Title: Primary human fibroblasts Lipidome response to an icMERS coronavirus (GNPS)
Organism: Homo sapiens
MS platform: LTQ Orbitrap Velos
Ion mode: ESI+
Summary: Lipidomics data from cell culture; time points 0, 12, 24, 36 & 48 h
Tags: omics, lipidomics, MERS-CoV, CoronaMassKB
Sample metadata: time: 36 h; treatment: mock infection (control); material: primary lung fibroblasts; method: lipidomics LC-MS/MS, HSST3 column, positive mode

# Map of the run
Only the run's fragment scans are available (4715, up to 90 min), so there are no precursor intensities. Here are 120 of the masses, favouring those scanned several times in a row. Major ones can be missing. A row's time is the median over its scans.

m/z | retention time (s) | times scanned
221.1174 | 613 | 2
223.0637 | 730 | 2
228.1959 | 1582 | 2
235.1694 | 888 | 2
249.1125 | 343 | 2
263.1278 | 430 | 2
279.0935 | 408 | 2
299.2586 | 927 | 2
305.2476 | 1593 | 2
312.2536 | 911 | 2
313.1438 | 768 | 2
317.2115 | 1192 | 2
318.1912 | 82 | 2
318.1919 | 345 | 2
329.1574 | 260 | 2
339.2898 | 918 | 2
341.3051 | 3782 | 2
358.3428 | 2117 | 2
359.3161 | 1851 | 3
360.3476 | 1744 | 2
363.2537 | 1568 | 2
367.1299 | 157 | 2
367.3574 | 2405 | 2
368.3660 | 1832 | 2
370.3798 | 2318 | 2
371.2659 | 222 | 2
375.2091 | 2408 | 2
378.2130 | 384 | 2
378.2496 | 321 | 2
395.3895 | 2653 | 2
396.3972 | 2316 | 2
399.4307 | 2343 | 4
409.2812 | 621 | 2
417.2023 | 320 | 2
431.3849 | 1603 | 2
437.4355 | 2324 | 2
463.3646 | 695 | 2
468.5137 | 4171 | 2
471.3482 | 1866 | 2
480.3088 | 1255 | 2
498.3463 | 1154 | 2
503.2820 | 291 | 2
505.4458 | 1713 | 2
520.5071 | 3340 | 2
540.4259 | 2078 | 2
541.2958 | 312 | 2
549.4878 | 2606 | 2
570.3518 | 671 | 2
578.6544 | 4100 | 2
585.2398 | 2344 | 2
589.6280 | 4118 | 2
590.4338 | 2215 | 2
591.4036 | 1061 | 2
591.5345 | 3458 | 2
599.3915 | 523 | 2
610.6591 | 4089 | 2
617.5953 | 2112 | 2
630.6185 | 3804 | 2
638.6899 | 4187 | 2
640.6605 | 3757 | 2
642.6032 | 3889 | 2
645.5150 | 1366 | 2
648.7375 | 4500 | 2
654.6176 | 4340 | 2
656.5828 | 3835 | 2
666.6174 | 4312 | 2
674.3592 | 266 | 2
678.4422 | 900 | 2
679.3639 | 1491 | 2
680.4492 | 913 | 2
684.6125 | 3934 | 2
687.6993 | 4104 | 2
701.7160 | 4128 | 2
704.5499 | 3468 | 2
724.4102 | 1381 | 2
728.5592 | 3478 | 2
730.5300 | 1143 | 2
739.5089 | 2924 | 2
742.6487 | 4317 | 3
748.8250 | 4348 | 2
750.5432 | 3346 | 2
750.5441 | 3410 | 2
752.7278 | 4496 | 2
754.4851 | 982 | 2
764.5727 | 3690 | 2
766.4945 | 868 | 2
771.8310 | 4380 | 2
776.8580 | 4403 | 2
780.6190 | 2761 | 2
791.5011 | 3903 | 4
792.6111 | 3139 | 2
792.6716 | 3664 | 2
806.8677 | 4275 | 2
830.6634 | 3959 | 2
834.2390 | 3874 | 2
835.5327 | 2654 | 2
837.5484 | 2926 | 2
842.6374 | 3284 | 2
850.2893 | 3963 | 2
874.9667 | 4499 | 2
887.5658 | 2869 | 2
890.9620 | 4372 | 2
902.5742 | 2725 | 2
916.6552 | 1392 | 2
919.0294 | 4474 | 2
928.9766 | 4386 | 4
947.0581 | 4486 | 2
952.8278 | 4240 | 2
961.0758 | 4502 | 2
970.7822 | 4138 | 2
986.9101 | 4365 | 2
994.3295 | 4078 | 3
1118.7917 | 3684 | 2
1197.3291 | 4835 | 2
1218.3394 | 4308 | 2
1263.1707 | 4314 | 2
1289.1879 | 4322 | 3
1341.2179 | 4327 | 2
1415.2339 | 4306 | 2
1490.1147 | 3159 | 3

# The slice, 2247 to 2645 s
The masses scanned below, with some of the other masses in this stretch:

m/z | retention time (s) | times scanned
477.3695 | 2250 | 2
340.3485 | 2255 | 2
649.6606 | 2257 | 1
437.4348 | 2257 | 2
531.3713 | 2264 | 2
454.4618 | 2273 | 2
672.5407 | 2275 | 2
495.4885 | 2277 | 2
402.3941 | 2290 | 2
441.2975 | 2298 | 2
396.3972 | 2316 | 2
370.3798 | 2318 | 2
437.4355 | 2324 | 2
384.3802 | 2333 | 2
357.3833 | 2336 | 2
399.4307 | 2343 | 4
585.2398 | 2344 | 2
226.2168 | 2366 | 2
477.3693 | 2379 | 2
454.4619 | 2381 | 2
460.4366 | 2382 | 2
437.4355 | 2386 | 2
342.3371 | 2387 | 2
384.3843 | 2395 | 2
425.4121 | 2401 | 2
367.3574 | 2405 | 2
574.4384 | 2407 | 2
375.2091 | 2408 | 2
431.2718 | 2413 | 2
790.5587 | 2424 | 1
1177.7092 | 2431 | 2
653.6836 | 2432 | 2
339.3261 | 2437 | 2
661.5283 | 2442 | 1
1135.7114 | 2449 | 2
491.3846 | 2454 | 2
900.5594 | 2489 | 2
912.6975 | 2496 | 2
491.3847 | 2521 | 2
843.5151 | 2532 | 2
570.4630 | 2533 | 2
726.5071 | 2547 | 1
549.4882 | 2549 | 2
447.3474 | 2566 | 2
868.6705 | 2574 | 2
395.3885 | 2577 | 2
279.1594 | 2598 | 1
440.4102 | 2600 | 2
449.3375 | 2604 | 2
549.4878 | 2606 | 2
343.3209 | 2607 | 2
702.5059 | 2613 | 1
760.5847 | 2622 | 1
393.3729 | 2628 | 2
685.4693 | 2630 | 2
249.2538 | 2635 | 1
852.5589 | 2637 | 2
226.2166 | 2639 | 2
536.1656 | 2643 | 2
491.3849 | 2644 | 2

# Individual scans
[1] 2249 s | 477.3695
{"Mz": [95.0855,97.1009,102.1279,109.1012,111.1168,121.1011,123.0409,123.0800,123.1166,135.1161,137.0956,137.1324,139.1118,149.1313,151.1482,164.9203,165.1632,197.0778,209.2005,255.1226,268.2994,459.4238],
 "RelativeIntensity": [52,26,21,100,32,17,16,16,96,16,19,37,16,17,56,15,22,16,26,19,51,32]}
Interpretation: Low-mass fragments fit 165.1632 C12H21+, 151.1482 C11H19+, 137.1324 C10H17+, 135.1161 C10H15+, 123.1166 C9H15+, 121.1011 C9H13+, 111.1168 C8H15+, 109.1012 C8H13+, 102.1279 C6H16N+, 97.1009 C7H13+, 95.0855 C7H11+. Ranked ion formulas (unconfirmed): C28H49N2O4+, score 0.34. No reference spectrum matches.

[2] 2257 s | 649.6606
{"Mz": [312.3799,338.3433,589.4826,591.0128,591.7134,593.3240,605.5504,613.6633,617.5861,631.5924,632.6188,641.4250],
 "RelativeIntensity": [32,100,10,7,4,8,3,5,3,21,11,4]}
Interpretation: Best ion formula, uncertain: C42H85N2O2+. Class: Fatty Acyls.
Peak formulas, by exact mass:
338.3433: C22H44NO+

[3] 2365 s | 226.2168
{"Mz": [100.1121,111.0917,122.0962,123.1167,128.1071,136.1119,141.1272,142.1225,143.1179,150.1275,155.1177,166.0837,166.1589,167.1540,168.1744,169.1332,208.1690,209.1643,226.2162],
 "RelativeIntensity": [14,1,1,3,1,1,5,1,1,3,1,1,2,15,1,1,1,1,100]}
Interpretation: Best ion formula, uncertain: C14H28NO+. This spectrum alone may not be enough to confirm it.
Peak formulas, by exact mass:
100.1121: C6H14N+
122.0962: C8H12N+
123.1167: C9H15+
128.1071: C7H14NO+ loss of C7H14
141.1272: C9H17O+ loss of C5H11N
142.1225: C8H16NO+ loss of C6H12
166.1589: C11H20N+ loss of C3H8O
168.1744: C11H22N+ loss of C3H6O
226.2162: C14H28NO+ (precursor)

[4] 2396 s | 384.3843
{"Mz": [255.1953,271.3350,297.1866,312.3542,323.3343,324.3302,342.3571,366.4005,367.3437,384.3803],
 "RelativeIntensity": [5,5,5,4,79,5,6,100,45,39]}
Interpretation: Best ion formula, uncertain: C24H50NO2+. A better scan would help confirm this. Much of the strong signal is not assigned to this ion.

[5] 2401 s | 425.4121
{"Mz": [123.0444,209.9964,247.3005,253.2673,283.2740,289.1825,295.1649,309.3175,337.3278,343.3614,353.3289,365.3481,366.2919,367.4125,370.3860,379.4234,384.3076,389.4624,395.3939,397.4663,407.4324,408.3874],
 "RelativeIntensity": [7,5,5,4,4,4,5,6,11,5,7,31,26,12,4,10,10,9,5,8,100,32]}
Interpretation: Mass differences fit NH3 to 408.3874. Low-mass fragments fit 123.0444 C7H7O2+. No confident formula. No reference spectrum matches.

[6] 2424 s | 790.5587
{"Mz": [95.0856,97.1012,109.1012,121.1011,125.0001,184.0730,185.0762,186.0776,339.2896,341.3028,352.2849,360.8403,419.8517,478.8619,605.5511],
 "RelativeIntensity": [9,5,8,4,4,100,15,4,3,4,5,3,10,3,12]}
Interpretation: Likely formula C42H80NO10P ([M+H]+, ion C42H81NO10P+). Class: Glycerophospholipids.
Peak formulas, by exact mass:
95.0856: C7H11+
97.1012: C7H13+
109.1012: C8H13+
184.0730: C5H15NO4P+
341.3028: C21H41O3+
352.2849: C21H38NO3+
605.5511: C39H73O4+

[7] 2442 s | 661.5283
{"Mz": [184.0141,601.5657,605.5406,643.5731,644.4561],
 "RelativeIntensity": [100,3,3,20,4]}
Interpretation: Ranked ion formulas (unconfirmed): C36H74N2O6P+, score 0.10. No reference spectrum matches.

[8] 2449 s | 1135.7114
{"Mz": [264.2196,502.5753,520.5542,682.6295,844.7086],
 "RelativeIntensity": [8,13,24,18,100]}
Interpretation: Likely formula C57H104N2O21 ([M+H-H2O]+, ion C57H103N2O20+). A better scan would help confirm this.
Peak formulas, by exact mass:
682.6295: C46H82O3+•
Candidates for C57H104N2O21 [M+H-H2O]+, with the chance of each:
GM3 d18:1/16:0, CCCCCCCCCCCCCC=CC(O)C(COC1OC(CO)C(OC2OC(CO)C(O)C(OC3(C(=O)O)CC(O)C(NC(C)=O)C(C(O)C(O)CO)O3)C2O)C(O)C1O)NC(=O)CCCCCCCCCCCCCCC: 0.21
something else: 0.79

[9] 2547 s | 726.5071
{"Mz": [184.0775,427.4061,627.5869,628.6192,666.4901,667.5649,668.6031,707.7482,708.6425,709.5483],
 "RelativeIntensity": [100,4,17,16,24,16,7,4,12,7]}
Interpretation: Best ion formula, uncertain: C40H73NO8P+.

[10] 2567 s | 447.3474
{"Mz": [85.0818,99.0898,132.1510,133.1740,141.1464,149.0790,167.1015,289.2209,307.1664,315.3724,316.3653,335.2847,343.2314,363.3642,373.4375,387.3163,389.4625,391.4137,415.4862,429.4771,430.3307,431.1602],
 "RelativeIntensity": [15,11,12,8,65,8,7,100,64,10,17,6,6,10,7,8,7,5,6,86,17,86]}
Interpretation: Best ion formula, uncertain: C28H47O4+. Much of the strong signal is not assigned to this ion.

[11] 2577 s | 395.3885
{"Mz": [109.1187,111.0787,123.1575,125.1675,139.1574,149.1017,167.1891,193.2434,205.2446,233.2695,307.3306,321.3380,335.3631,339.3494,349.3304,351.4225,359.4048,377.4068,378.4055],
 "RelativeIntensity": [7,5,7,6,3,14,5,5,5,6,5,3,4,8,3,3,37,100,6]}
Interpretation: Ion formula C26H51O2+; adduct and structure open. A better scan would help confirm this. Much of the strong signal is not assigned to this ion.

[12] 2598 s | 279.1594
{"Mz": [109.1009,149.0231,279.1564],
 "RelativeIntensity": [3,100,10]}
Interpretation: Tentatively Dibutyl phthalate, CCCCOC(=O)c1ccccc1C(=O)OCCCC or a related isomer (C16H22O4, [M+H]+). Class: Benzene and substituted derivatives.
Peak formulas, by exact mass:
149.0231: C8H5O3+
279.1564: C16H23O4+ (precursor)

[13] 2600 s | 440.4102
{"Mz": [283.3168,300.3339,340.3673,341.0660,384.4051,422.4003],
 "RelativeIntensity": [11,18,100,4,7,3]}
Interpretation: Ion formula C27H54NO3+; adduct and structure open. A better scan would help confirm this.

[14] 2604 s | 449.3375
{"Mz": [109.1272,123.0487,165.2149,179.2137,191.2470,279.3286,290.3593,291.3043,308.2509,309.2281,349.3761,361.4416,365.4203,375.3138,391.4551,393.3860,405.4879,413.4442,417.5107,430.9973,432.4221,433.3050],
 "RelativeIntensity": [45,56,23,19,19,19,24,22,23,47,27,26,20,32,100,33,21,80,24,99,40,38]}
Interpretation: Best ion formula, uncertain: C26H45N2O4+.

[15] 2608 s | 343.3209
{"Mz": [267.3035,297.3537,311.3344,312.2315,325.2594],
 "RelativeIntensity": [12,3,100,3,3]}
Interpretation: Best ion formula, uncertain: C21H43O3+. Much of the strong signal is not assigned to this ion.

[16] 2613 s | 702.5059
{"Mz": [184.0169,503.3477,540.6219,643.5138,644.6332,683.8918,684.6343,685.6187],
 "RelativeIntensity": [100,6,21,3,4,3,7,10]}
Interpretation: Best ion formula, uncertain: C38H73NO8P+. A better scan would help confirm this.

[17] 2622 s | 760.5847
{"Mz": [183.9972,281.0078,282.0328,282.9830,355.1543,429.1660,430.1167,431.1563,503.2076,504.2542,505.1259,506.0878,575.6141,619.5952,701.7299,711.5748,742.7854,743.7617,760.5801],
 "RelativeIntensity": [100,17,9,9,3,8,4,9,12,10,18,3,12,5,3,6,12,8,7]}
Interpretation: Best ion formula, uncertain: C42H83NO8P+. A better scan would help confirm this. Much of the strong signal is not assigned to this ion.

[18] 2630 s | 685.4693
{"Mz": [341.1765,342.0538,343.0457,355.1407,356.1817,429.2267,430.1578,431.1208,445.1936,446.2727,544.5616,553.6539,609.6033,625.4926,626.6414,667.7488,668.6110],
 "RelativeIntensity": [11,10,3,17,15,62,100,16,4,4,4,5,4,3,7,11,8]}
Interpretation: Best ion formula, uncertain: C41H65O8+.

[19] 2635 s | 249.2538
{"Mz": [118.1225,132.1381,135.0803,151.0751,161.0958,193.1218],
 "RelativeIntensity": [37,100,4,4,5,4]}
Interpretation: Low-mass fragments fit 132.1381 C7H18NO+, 118.1225 C6H16NO+. No confident formula. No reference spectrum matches.

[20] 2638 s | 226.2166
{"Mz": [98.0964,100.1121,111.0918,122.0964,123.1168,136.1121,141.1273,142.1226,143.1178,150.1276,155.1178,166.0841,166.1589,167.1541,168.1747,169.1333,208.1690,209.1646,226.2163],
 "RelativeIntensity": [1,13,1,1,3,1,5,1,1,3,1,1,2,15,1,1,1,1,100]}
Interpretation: Best ion formula, uncertain: C14H28NO+. This spectrum alone may not be enough to confirm it.
Peak formulas, by exact mass:
100.1121: C6H14N+
122.0964: C8H12N+
123.1168: C9H15+
141.1273: C9H17O+ loss of C5H11N
166.1589: C11H20N+ loss of C3H8O
226.2163: C14H28NO+ (precursor)

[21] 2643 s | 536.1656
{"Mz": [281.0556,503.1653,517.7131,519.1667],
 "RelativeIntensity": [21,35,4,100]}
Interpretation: Likely siloxane background ion. A better scan would help confirm this.

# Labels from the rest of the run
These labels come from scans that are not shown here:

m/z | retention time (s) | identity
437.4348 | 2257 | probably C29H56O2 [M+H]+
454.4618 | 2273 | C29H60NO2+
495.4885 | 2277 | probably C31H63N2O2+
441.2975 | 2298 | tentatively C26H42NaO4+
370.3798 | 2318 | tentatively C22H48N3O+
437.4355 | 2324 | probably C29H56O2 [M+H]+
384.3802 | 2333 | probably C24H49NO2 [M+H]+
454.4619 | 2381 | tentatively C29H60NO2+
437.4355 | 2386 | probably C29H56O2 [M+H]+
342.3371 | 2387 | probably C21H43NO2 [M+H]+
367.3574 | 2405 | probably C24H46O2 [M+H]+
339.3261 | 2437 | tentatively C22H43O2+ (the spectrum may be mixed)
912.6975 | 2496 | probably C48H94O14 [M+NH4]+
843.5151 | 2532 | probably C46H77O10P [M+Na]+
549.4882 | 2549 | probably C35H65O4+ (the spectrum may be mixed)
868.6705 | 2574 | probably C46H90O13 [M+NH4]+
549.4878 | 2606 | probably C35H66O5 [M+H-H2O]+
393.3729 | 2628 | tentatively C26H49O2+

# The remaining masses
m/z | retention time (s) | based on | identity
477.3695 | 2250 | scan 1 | unknown
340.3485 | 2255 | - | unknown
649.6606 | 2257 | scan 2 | tentatively C42H85N2O2+
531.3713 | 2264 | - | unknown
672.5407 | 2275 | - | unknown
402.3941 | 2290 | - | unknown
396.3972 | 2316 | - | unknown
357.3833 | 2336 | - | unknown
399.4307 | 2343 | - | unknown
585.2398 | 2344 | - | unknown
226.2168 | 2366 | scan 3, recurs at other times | tentatively C14H28NO+ (perhaps background, or a peak's tail)
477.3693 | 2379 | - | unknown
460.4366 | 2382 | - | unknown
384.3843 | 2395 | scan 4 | tentatively C24H50NO2+ (the spectrum may be mixed)
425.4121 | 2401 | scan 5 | unknown
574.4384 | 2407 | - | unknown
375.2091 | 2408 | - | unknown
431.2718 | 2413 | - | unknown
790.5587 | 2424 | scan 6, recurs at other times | probably C42H80NO10P [M+H]+ (perhaps background, or a peak's tail)
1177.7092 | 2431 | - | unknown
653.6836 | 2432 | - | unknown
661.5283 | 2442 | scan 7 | unknown
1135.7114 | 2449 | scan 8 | probably C57H104N2O21 [M+H-H2O]+
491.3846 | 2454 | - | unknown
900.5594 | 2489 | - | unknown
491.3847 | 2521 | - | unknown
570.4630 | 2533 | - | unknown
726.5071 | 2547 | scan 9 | tentatively C40H73NO8P+
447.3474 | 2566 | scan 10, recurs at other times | tentatively C28H47O4+ (the spectrum may be mixed) (perhaps background, or a peak's tail)
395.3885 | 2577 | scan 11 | probably C26H51O2+ (the spectrum may be mixed)
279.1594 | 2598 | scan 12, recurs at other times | tentatively Dibutyl phthalate or an isomer, C16H22O4 [M+H]+, usually a lab contaminant (perhaps background, or a peak's tail)
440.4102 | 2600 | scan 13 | probably C27H54NO3+
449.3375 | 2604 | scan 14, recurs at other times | tentatively C26H45N2O4+ (perhaps background, or a peak's tail)
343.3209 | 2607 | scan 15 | tentatively C21H43O3+ (the spectrum may be mixed)
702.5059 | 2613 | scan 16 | tentatively C38H73NO8P+
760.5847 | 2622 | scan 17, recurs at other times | tentatively C42H83NO8P+ (the spectrum may be mixed) (perhaps background, or a peak's tail)
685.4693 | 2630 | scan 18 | tentatively C41H65O8+
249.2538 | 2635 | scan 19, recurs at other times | unknown (perhaps background, or a peak's tail)
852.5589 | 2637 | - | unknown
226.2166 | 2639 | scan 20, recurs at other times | tentatively C14H28NO+ (perhaps background, or a peak's tail)
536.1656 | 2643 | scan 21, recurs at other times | probably a siloxane background ion (perhaps background, or a peak's tail)
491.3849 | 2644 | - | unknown